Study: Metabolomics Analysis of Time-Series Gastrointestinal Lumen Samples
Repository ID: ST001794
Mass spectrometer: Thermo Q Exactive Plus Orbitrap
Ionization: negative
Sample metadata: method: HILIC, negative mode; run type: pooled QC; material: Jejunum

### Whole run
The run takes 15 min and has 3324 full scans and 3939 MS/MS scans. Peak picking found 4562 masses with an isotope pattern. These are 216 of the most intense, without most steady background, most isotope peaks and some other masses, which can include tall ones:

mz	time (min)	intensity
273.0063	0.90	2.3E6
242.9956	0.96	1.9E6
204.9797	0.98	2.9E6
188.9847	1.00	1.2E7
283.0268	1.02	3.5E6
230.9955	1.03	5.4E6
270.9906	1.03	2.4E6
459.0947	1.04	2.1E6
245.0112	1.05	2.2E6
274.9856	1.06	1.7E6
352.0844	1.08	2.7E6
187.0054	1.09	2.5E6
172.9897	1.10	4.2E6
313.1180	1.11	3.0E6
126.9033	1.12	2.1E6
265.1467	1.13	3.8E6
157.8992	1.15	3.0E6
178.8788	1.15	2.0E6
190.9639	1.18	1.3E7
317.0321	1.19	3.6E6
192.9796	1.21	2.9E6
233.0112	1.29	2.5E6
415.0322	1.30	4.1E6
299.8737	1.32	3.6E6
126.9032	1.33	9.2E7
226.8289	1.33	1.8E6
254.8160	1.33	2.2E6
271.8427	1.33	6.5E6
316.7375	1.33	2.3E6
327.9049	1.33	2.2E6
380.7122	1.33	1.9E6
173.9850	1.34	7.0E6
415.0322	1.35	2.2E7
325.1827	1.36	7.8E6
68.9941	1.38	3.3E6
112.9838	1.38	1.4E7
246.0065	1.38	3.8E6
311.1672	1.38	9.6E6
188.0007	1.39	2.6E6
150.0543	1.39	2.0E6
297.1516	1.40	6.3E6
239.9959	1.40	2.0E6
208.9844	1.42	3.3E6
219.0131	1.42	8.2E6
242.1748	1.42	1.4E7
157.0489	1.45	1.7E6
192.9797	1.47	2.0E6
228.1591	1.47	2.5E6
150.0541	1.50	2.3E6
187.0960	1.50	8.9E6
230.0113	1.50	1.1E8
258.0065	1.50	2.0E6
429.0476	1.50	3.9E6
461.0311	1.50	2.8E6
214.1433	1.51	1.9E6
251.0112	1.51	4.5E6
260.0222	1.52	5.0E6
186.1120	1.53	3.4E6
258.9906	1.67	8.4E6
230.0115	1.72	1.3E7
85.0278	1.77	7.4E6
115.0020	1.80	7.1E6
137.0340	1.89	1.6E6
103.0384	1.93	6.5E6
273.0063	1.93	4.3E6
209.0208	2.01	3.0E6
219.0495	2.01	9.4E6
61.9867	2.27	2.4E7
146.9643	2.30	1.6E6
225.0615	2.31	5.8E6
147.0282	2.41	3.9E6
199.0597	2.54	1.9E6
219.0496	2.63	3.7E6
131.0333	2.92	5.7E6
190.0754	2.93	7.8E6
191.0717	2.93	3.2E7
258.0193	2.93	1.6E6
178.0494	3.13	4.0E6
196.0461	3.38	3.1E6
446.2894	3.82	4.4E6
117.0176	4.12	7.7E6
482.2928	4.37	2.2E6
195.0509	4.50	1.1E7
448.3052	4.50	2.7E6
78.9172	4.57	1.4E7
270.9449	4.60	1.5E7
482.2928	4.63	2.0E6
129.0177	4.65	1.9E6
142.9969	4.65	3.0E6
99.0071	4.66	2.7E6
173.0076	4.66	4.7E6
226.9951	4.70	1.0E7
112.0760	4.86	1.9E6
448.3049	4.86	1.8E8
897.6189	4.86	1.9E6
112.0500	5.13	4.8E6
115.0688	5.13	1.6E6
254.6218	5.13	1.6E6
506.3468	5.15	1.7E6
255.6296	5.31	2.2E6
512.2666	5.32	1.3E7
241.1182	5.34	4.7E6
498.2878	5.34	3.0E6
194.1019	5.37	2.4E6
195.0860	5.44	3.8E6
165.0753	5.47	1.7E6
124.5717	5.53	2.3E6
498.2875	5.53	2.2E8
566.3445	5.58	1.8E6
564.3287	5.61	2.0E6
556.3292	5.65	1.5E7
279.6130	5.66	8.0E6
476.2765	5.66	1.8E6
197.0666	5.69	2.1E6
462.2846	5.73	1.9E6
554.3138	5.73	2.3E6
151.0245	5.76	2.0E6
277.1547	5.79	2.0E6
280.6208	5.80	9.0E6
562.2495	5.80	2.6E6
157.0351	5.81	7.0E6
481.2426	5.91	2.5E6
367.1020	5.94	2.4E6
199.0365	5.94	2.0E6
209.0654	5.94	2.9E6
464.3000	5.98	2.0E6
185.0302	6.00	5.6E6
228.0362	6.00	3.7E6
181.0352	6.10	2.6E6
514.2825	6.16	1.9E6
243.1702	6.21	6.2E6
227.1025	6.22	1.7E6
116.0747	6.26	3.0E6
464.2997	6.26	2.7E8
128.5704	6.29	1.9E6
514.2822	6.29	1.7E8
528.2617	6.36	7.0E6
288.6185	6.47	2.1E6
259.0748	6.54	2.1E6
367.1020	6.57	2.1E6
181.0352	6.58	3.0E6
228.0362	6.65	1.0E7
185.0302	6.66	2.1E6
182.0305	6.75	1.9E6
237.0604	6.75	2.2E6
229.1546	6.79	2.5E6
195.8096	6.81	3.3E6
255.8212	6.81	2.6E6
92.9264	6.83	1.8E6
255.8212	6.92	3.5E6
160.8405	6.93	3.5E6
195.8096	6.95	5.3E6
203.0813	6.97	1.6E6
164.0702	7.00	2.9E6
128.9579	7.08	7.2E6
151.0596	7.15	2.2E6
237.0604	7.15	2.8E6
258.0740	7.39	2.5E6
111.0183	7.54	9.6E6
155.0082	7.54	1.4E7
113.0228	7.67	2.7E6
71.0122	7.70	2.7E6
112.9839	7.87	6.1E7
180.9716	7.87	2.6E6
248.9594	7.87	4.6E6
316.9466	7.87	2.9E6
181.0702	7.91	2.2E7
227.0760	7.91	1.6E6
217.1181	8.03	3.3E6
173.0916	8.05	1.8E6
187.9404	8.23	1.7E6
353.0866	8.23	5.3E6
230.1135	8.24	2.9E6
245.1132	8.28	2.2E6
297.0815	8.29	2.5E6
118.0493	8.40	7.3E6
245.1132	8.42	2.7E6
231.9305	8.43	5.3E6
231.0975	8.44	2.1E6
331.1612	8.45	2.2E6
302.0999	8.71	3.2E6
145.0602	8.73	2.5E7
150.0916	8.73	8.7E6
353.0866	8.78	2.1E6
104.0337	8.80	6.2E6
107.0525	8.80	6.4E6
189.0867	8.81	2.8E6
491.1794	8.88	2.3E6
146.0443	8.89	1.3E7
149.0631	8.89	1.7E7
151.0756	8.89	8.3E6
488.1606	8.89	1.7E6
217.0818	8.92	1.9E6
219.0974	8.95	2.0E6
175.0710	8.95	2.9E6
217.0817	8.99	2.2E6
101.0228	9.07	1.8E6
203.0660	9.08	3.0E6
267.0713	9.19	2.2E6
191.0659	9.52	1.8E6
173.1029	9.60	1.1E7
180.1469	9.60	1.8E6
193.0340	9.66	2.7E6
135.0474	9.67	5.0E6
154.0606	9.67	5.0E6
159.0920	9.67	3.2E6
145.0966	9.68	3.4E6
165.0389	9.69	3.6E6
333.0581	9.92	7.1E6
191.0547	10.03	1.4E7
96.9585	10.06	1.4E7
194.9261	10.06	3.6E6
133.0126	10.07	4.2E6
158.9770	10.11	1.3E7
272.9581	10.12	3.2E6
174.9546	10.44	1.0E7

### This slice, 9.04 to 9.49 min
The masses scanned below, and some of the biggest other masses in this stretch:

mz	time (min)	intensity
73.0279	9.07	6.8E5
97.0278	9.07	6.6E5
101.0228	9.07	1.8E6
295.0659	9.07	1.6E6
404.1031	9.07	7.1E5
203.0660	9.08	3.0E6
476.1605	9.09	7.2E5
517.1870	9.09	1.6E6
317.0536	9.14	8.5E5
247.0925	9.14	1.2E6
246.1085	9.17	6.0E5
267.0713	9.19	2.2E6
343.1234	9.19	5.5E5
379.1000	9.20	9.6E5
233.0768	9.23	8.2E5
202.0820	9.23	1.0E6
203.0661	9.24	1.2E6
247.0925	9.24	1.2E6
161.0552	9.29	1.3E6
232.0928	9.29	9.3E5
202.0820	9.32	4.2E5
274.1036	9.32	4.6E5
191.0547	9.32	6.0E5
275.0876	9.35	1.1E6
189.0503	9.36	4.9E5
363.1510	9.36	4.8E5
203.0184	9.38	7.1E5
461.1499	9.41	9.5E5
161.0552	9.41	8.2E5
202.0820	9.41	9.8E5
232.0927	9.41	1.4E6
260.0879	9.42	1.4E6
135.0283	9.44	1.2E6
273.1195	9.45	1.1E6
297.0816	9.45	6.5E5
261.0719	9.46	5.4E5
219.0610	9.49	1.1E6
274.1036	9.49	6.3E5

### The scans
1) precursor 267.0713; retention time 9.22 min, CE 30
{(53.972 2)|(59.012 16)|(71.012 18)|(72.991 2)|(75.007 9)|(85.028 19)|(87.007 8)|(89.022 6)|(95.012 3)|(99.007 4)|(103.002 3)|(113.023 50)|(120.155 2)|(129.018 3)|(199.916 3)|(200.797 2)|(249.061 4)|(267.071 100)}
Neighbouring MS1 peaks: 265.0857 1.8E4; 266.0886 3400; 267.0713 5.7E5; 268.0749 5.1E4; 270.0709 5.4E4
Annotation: Likely formula C9H16O9 ([M-H]-, ion C9H15O9-). Confidence 0.99.
Annotated peaks: 59.012 = C2H3O2-; 71.012 = C3H3O2-; 72.991 = C2HO3-; 75.007 = C2H3O3-; 85.028 = C4H5O2-; 87.007 = C3H3O3-; 89.022 = C3H5O3-; 95.012 = C5H3O2-; 99.007 = C4H3O3-; 103.002 = C3H3O4-; 113.023 = C5H5O3-; 129.018 = C5H5O4-; 249.061 = C9H13O8- loss of H2O; 267.071 = C9H15O9- precursor
Structure candidates for C9H16O9 [M-H]-, most likely first: 6% O=C(O)C1OC(OCC(O)CO)C(O)C(O)C1O (in silico); 5% O=C(O)C1OC(C(O)C(O)CO)C(O)C(O)C1O; 4% O=C(O)C1OC(OC(CO)CO)C(O)C(O)C1O (in silico); 85% none of these

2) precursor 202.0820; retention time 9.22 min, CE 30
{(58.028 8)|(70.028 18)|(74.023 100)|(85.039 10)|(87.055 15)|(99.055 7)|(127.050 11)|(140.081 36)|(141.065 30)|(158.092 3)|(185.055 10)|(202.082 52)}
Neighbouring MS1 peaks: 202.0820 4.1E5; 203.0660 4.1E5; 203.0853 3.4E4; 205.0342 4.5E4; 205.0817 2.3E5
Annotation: The ion is C7H12N3O4-. Confidence 0.98. Class: Carboxylic acids and derivatives.
Annotated peaks: 58.028 = C2H4NO-; 70.028 = C3H4NO-; 74.023 = C2H4NO2-; 85.039 = C3H5N2O-; 87.055 = C3H7N2O-; 99.055 = C4H7N2O-; 127.050 = C5H7N2O2- loss of C2H5NO2; 140.081 = C6H10N3O- loss of CH2O3; 141.065 = C6H9N2O2- loss of CH3NO2; 185.055 = C7H9N2O4- loss of NH3; 202.082 = C7H12N3O4- precursor

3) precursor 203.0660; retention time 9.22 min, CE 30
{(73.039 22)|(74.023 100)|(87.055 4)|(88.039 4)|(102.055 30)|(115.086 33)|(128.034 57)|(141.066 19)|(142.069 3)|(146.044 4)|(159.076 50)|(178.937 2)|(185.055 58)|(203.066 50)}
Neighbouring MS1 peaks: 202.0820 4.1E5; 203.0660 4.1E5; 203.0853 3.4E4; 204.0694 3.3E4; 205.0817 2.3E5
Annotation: The ion is C7H11N2O5-. Confidence 1.00. Class: Carboxylic acids and derivatives.
Annotated peaks: 73.039 = C2H5N2O-; 74.023 = C2H4NO2-; 87.055 = C3H7N2O-; 102.055 = C4H8NO2-; 115.086 = C5H11N2O- loss of C2O4; 128.034 = C5H6NO3- loss of C2H5NO2; 141.066 = C6H9N2O2- loss of CH2O3; 159.076 = C6H11N2O3- loss of CO2; 185.055 = C7H9N2O4- loss of H2O; 203.066 = C7H11N2O5- precursor

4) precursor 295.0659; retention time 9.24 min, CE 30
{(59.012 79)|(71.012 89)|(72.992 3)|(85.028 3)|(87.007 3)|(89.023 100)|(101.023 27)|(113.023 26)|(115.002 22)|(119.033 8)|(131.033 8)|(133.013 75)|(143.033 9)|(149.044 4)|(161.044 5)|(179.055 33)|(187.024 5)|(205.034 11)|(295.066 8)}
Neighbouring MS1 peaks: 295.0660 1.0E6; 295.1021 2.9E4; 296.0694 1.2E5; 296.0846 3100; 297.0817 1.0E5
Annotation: The ion is C10H15O10-. Confidence 1.00.
Annotated peaks: 59.012 = C2H3O2-; 71.012 = C3H3O2-; 89.023 = C3H5O3-; 101.023 = C4H5O3-; 113.023 = C5H5O3-; 115.002 = C4H3O4-; 119.033 = C4H7O4-; 131.033 = C5H7O4-; 133.013 = C4H5O5-; 143.033 = C6H7O4-; 149.044 = C5H9O5-; 161.044 = C6H9O5-; 179.055 = C6H11O6-; 187.024 = C7H7O6-; 205.034 = C7H9O7- loss of C3H6O3; 295.066 = C10H15O10- precursor

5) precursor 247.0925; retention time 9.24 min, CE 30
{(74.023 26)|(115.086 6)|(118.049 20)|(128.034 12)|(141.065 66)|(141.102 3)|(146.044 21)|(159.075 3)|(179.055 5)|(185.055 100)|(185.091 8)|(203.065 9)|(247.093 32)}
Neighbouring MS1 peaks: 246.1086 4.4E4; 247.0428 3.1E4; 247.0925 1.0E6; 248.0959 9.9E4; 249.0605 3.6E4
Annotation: [M-H]- of Glu-Thr (C9H16N2O6); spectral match. CC(O)C(NC(=O)C(N)CCC(=O)O)C(=O)O. Compound class: Carboxylic acids and derivatives.
Annotated peaks: 74.023 = C2H4NO2- glycinate; 115.086 = C5H11N2O-; 118.049 = C4H8NO3- (piece *NC(C(=O)O)C(C)O); 128.034 = C5H6NO3- (piece *C(=O)C(N)CCC(=O)O); 141.065 = C6H9N2O2-; 141.102 = C7H13N2O-; 146.044 = C5H8NO4- (piece *C(=O)NC(C(=O)O)C(C)O); 159.075 = C6H11N2O3- loss of C3H4O3; 185.055 = C7H9N2O4- loss of C2H6O2; 185.091 = C8H13N2O3- loss of CH2O3; 203.065 = C7H11N2O5- loss of C2H4O; 247.093 = C9H15N2O6- precursor

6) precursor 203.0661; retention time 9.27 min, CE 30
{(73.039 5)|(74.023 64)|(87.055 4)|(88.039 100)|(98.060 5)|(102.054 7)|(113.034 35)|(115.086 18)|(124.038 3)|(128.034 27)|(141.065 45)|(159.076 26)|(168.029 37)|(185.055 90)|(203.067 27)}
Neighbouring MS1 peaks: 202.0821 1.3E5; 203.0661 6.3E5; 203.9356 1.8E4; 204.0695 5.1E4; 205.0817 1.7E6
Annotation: Likely formula C7H12N2O5 ([M-H]-, ion C7H11N2O5-). Confidence 1.00. Class: Carboxylic acids and derivatives.
Annotated peaks: 73.039 = C2H5N2O-; 74.023 = C2H4NO2-; 87.055 = C3H7N2O-; 88.039 = C3H6NO2-; 98.060 = C5H8NO-; 102.054 = C4H8NO2-; 113.034 = C4H5N2O2- loss of C3H6O3; 115.086 = C5H11N2O- loss of C2O4; 128.034 = C5H6NO3- loss of C2H5NO2; 141.065 = C6H9N2O2- loss of CH2O3; 159.076 = C6H11N2O3- loss of CO2; 168.029 = C7H6NO4- loss of H2O + NH3; 185.055 = C7H9N2O4- loss of H2O; 203.067 = C7H11N2O5- precursor
Structure candidates for C7H12N2O5 [M-H]-, most likely first: 6% aspartylalanine, CC(NC(=O)C(N)CC(=O)O)C(=O)O; 5% NC(CCC(=O)O)C(=O)NCC(=O)O; 4% glycyl-glutamate, NCC(=O)NC(CCC(=O)O)C(=O)O; 85% none of these

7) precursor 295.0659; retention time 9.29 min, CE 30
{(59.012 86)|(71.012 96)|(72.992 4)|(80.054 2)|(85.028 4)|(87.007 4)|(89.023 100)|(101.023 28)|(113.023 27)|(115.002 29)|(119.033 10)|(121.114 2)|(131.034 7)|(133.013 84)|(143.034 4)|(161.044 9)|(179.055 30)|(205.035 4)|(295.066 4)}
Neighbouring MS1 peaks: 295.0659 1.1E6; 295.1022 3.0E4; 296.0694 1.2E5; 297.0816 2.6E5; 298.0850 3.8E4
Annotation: The ion is C10H15O10-. Confidence 1.00.
Annotated peaks: 59.012 = C2H3O2-; 71.012 = C3H3O2-; 89.023 = C3H5O3-; 101.023 = C4H5O3-; 113.023 = C5H5O3-; 115.002 = C4H3O4-; 119.033 = C4H7O4-; 131.034 = C5H7O4-; 133.013 = C4H5O5-; 143.034 = C6H7O4-; 161.044 = C6H9O5-; 179.055 = C6H11O6-; 295.066 = C10H15O10- precursor

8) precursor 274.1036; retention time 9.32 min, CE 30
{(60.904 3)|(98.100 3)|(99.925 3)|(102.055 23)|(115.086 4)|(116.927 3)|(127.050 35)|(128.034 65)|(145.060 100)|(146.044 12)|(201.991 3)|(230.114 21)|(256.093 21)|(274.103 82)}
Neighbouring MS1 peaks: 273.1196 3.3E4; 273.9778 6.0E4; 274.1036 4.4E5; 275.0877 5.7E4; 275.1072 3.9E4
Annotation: The ion is C10H16N3O6-. Confidence 1.00. Class: Carboxylic acids and derivatives.
Annotated peaks: 102.055 = C4H8NO2-; 127.050 = C5H7N2O2-; 128.034 = C5H6NO3-; 145.060 = C5H9N2O3-; 146.044 = C5H8NO4-; 230.114 = C9H16N3O4- loss of CO2; 256.093 = C10H14N3O5- loss of H2O; 274.103 = C10H16N3O6- precursor

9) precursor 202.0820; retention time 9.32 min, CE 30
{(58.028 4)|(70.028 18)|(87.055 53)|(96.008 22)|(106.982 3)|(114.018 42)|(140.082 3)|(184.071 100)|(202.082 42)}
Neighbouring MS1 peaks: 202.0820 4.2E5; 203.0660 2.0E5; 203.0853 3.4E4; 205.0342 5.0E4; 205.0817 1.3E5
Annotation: The ion is C7H12N3O4-. Confidence 0.99. Class: Carboxylic acids and derivatives.
Annotated peaks: 70.028 = C3H4NO-; 87.055 = C3H7N2O-; 96.008 = C4H2NO2-; 114.018 = C4H4NO3- loss of C3H8N2O; 184.071 = C7H10N3O3- loss of H2O; 202.082 = C7H12N3O4- precursor

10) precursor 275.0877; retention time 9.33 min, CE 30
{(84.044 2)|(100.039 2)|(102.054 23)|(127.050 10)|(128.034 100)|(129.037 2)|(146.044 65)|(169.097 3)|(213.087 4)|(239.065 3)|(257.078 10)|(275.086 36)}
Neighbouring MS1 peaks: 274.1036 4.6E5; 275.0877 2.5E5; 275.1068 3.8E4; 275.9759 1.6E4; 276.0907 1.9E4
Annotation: The ion is C10H15N2O7-. Confidence 1.00. Class: Carboxylic acids and derivatives.
Annotated peaks: 102.054 = C4H8NO2-; 127.050 = C5H7N2O2-; 128.034 = C5H6NO3-; 146.044 = C5H8NO4-; 213.087 = C9H13N2O4- loss of CH2O3; 257.078 = C10H13N2O6- loss of H2O; 275.086 = C10H15N2O7- precursor

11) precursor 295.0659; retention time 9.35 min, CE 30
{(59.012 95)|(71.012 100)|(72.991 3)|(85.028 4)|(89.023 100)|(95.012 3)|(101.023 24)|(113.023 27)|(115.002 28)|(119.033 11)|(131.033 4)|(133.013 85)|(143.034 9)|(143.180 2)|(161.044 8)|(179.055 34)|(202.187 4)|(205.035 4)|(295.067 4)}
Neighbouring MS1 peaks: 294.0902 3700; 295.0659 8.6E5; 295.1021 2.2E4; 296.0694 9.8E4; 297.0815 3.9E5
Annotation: The ion is C10H15O10-. Confidence 1.00.
Annotated peaks: 59.012 = C2H3O2-; 71.012 = C3H3O2-; 89.023 = C3H5O3-; 101.023 = C4H5O3-; 113.023 = C5H5O3-; 115.002 = C4H3O4-; 119.033 = C4H7O4-; 131.033 = C5H7O4-; 133.013 = C4H5O5-; 143.034 = C6H7O4-; 161.044 = C6H9O5-; 179.055 = C6H11O6-; 295.067 = C10H15O10- precursor

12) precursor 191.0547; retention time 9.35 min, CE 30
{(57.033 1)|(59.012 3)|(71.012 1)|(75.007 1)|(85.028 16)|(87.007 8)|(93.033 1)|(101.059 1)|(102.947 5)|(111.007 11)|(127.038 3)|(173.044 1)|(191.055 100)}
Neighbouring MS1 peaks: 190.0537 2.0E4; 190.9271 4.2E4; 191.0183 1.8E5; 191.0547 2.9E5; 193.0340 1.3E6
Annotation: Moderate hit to Quinic acid, O=C(O)C1(O)CC(O)C(O)C(O)C1; C7H12O6 as [M-H]-. The formula is firmer than the structure. Class: Organic oxygen compounds / Organooxygen compounds.
Annotated peaks: 59.012 = C2H3O2-; 71.012 = C3H3O2-; 85.028 = C4H5O2-; 87.007 = C3H3O3-; 93.033 = C6H5O-; 127.038 = C6H7O3- loss of CH2O2 + H2O; 173.044 = C7H9O5- loss of H2O; 191.055 = C7H11O6- precursor

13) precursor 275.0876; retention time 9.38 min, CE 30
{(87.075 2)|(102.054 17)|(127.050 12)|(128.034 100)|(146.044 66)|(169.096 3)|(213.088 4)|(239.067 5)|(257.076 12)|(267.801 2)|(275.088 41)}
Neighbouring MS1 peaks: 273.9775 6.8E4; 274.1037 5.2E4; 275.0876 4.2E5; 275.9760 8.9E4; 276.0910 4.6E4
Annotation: The ion is C10H15N2O7-. Confidence 1.00. Class: Carboxylic acids and derivatives.
Annotated peaks: 102.054 = C4H8NO2-; 127.050 = C5H7N2O2-; 128.034 = C5H6NO3-; 146.044 = C5H8NO4-; 239.067 = C10H11N2O5- loss of 2 H2O; 257.076 = C10H13N2O6- loss of H2O; 275.088 = C10H15N2O7- precursor

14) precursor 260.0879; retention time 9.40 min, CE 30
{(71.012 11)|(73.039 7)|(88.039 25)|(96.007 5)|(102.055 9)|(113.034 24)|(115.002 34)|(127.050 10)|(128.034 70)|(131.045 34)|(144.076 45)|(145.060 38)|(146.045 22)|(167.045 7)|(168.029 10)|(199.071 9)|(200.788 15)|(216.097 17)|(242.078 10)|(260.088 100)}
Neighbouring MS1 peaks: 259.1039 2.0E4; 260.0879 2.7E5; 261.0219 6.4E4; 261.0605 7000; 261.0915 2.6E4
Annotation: Likely formula C9H15N3O6 ([M-H]-, ion C9H14N3O6-). Confidence 1.00.
Annotated peaks: 71.012 = C3H3O2-; 73.039 = C2H5N2O-; 88.039 = C3H6NO2-; 96.007 = C4H2NO2-; 102.055 = C4H8NO2-; 113.034 = C4H5N2O2-; 115.002 = C4H3O4-; 127.050 = C5H7N2O2-; 128.034 = C5H6NO3-; 131.045 = C4H7N2O3-; 144.076 = C5H10N3O2-; 145.060 = C5H9N2O3-; 146.045 = C5H8NO4-; 167.045 = C7H7N2O3- loss of C2H7NO3; 168.029 = C7H6NO4- loss of C2H8N2O2; 199.071 = C8H11N2O4- loss of CH3NO2; 216.097 = C8H14N3O4- loss of CO2; 260.088 = C9H14N3O6- precursor
Structure candidates for C9H15N3O6 [M-H]-, most likely first: 6% Gly-Gly-Glu, NCC(=O)NCC(=O)NC(CCC(=O)O)C(=O)O; 4% Asn-Glu, NC(=O)CC(N)C(=O)NC(CCC(=O)O)C(=O)O; 90% none of these

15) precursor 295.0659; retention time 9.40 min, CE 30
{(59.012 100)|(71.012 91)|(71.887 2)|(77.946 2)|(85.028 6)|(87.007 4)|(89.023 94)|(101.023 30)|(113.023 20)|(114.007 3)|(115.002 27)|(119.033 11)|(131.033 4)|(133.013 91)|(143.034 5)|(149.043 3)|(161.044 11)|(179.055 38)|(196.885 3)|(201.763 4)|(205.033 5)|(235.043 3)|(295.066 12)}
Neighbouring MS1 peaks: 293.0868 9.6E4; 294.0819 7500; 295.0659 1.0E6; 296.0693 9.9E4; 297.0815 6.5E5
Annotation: The ion is C10H15O10-. Confidence 1.00.
Annotated peaks: 59.012 = C2H3O2-; 71.012 = C3H3O2-; 85.028 = C4H5O2-; 87.007 = C3H3O3-; 89.023 = C3H5O3-; 101.023 = C4H5O3-; 113.023 = C5H5O3-; 115.002 = C4H3O4-; 119.033 = C4H7O4-; 133.013 = C4H5O5-; 143.034 = C6H7O4-; 161.044 = C6H9O5-; 179.055 = C6H11O6-; 205.033 = C7H9O7- loss of C3H6O3; 295.066 = C10H15O10- precursor

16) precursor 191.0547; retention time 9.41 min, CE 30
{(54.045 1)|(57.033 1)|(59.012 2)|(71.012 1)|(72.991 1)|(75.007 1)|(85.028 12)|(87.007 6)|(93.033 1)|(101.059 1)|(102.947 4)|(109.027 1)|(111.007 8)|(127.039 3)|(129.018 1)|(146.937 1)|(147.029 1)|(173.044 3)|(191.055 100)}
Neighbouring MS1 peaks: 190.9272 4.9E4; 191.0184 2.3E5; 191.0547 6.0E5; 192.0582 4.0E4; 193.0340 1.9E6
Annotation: Formula C7H12O6, ion [M-H]-. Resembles Quinic acid (C1C(O)C(O)C(O)CC1(O)C(=O)O) but not peak for peak; possibly an isomer. (Organooxygen compounds).
Annotated peaks: 59.012 = C2H3O2-; 71.012 = C3H3O2-; 85.028 = C4H5O2-; 87.007 = C3H3O3-; 93.033 = C6H5O-; 109.027 = C6H5O2-; 127.039 = C6H7O3- loss of CH2O2 + H2O; 173.044 = C7H9O5- loss of H2O; 191.055 = C7H11O6- precursor

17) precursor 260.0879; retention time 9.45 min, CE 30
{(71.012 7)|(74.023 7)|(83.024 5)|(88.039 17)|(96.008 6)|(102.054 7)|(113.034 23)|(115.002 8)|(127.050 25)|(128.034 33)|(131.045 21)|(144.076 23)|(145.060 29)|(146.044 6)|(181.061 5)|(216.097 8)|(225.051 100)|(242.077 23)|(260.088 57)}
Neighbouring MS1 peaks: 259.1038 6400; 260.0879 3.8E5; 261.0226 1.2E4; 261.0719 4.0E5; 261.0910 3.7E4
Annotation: Likely formula C9H15N3O6 ([M-H]-, ion C9H14N3O6-). Confidence 0.99. Class: Carboxylic acids and derivatives.
Annotated peaks: 71.012 = C3H3O2-; 74.023 = C2H4NO2-; 83.024 = C3H3N2O-; 88.039 = C3H6NO2-; 96.008 = C4H2NO2-; 102.054 = C4H8NO2-; 113.034 = C4H5N2O2-; 115.002 = C4H3O4-; 127.050 = C5H7N2O2-; 128.034 = C5H6NO3-; 131.045 = C4H7N2O3-; 144.076 = C5H10N3O2-; 145.060 = C5H9N2O3-; 146.044 = C5H8NO4-; 181.061 = C8H9N2O3- loss of CH5NO3; 216.097 = C8H14N3O4- loss of CO2; 225.051 = C9H9N2O5- loss of H2O + NH3; 242.077 = C9H12N3O5- loss of H2O; 260.088 = C9H14N3O6- precursor
Structure candidates for C9H15N3O6 [M-H]-, most likely first: 7% aspartylglutamine, NC(=O)CCC(NC(=O)C(N)CC(=O)O)C(=O)O; 4% Asn-Glu, NC(=O)CC(N)C(=O)NC(CCC(=O)O)C(=O)O; 89% none of these

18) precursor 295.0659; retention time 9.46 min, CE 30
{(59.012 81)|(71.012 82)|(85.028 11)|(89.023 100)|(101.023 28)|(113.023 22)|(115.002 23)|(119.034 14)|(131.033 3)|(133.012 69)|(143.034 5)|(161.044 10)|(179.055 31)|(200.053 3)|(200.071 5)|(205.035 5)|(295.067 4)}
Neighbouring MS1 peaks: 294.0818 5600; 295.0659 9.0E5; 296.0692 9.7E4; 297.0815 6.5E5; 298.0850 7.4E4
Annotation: The ion is C10H15O10-. Confidence 1.00.
Annotated peaks: 59.012 = C2H3O2-; 71.012 = C3H3O2-; 85.028 = C4H5O2-; 89.023 = C3H5O3-; 101.023 = C4H5O3-; 113.023 = C5H5O3-; 115.002 = C4H3O4-; 119.034 = C4H7O4-; 133.012 = C4H5O5-; 143.034 = C6H7O4-; 161.044 = C6H9O5-; 179.055 = C6H11O6-; 205.035 = C7H9O7- loss of C3H6O3; 295.067 = C10H15O10- precursor

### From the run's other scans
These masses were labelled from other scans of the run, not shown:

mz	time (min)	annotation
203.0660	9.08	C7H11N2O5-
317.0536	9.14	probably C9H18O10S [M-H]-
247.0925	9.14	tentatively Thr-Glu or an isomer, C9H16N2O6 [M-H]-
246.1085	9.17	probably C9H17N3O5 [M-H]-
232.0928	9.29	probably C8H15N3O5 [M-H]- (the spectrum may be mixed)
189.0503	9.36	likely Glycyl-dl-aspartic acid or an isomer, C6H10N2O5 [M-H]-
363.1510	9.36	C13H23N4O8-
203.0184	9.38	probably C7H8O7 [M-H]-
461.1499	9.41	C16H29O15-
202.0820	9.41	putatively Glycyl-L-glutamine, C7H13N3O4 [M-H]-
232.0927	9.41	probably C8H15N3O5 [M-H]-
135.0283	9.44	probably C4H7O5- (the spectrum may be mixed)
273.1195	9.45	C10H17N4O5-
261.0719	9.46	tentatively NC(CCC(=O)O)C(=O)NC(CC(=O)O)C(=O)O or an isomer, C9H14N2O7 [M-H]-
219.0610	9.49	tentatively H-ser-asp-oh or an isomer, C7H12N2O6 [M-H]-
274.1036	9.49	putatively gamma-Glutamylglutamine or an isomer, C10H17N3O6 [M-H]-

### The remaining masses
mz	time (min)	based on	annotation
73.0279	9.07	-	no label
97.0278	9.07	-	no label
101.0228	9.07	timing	probably an in-source fragment of the molecule that gives 295.0659 (C10H15O10-)
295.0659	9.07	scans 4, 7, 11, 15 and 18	C10H15O10-
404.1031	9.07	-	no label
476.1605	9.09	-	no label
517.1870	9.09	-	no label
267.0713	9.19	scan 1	probably C9H16O9 [M-H]-
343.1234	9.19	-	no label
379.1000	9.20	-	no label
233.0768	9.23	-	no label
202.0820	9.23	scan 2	C7H12N3O4-
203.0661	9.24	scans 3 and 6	probably C7H12N2O5 [M-H]-
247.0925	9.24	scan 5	putatively Glu-Thr, C9H16N2O6 [M-H]-
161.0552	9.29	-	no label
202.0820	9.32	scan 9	C7H12N3O4-
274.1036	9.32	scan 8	C10H16N3O6-
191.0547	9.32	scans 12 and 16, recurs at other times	tentatively Quinic acid or an isomer, C7H12O6 [M-H]- (perhaps background, or a peak's tail)
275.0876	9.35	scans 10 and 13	C10H15N2O7-
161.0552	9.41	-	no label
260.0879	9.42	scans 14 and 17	probably C9H15N3O6 [M-H]-
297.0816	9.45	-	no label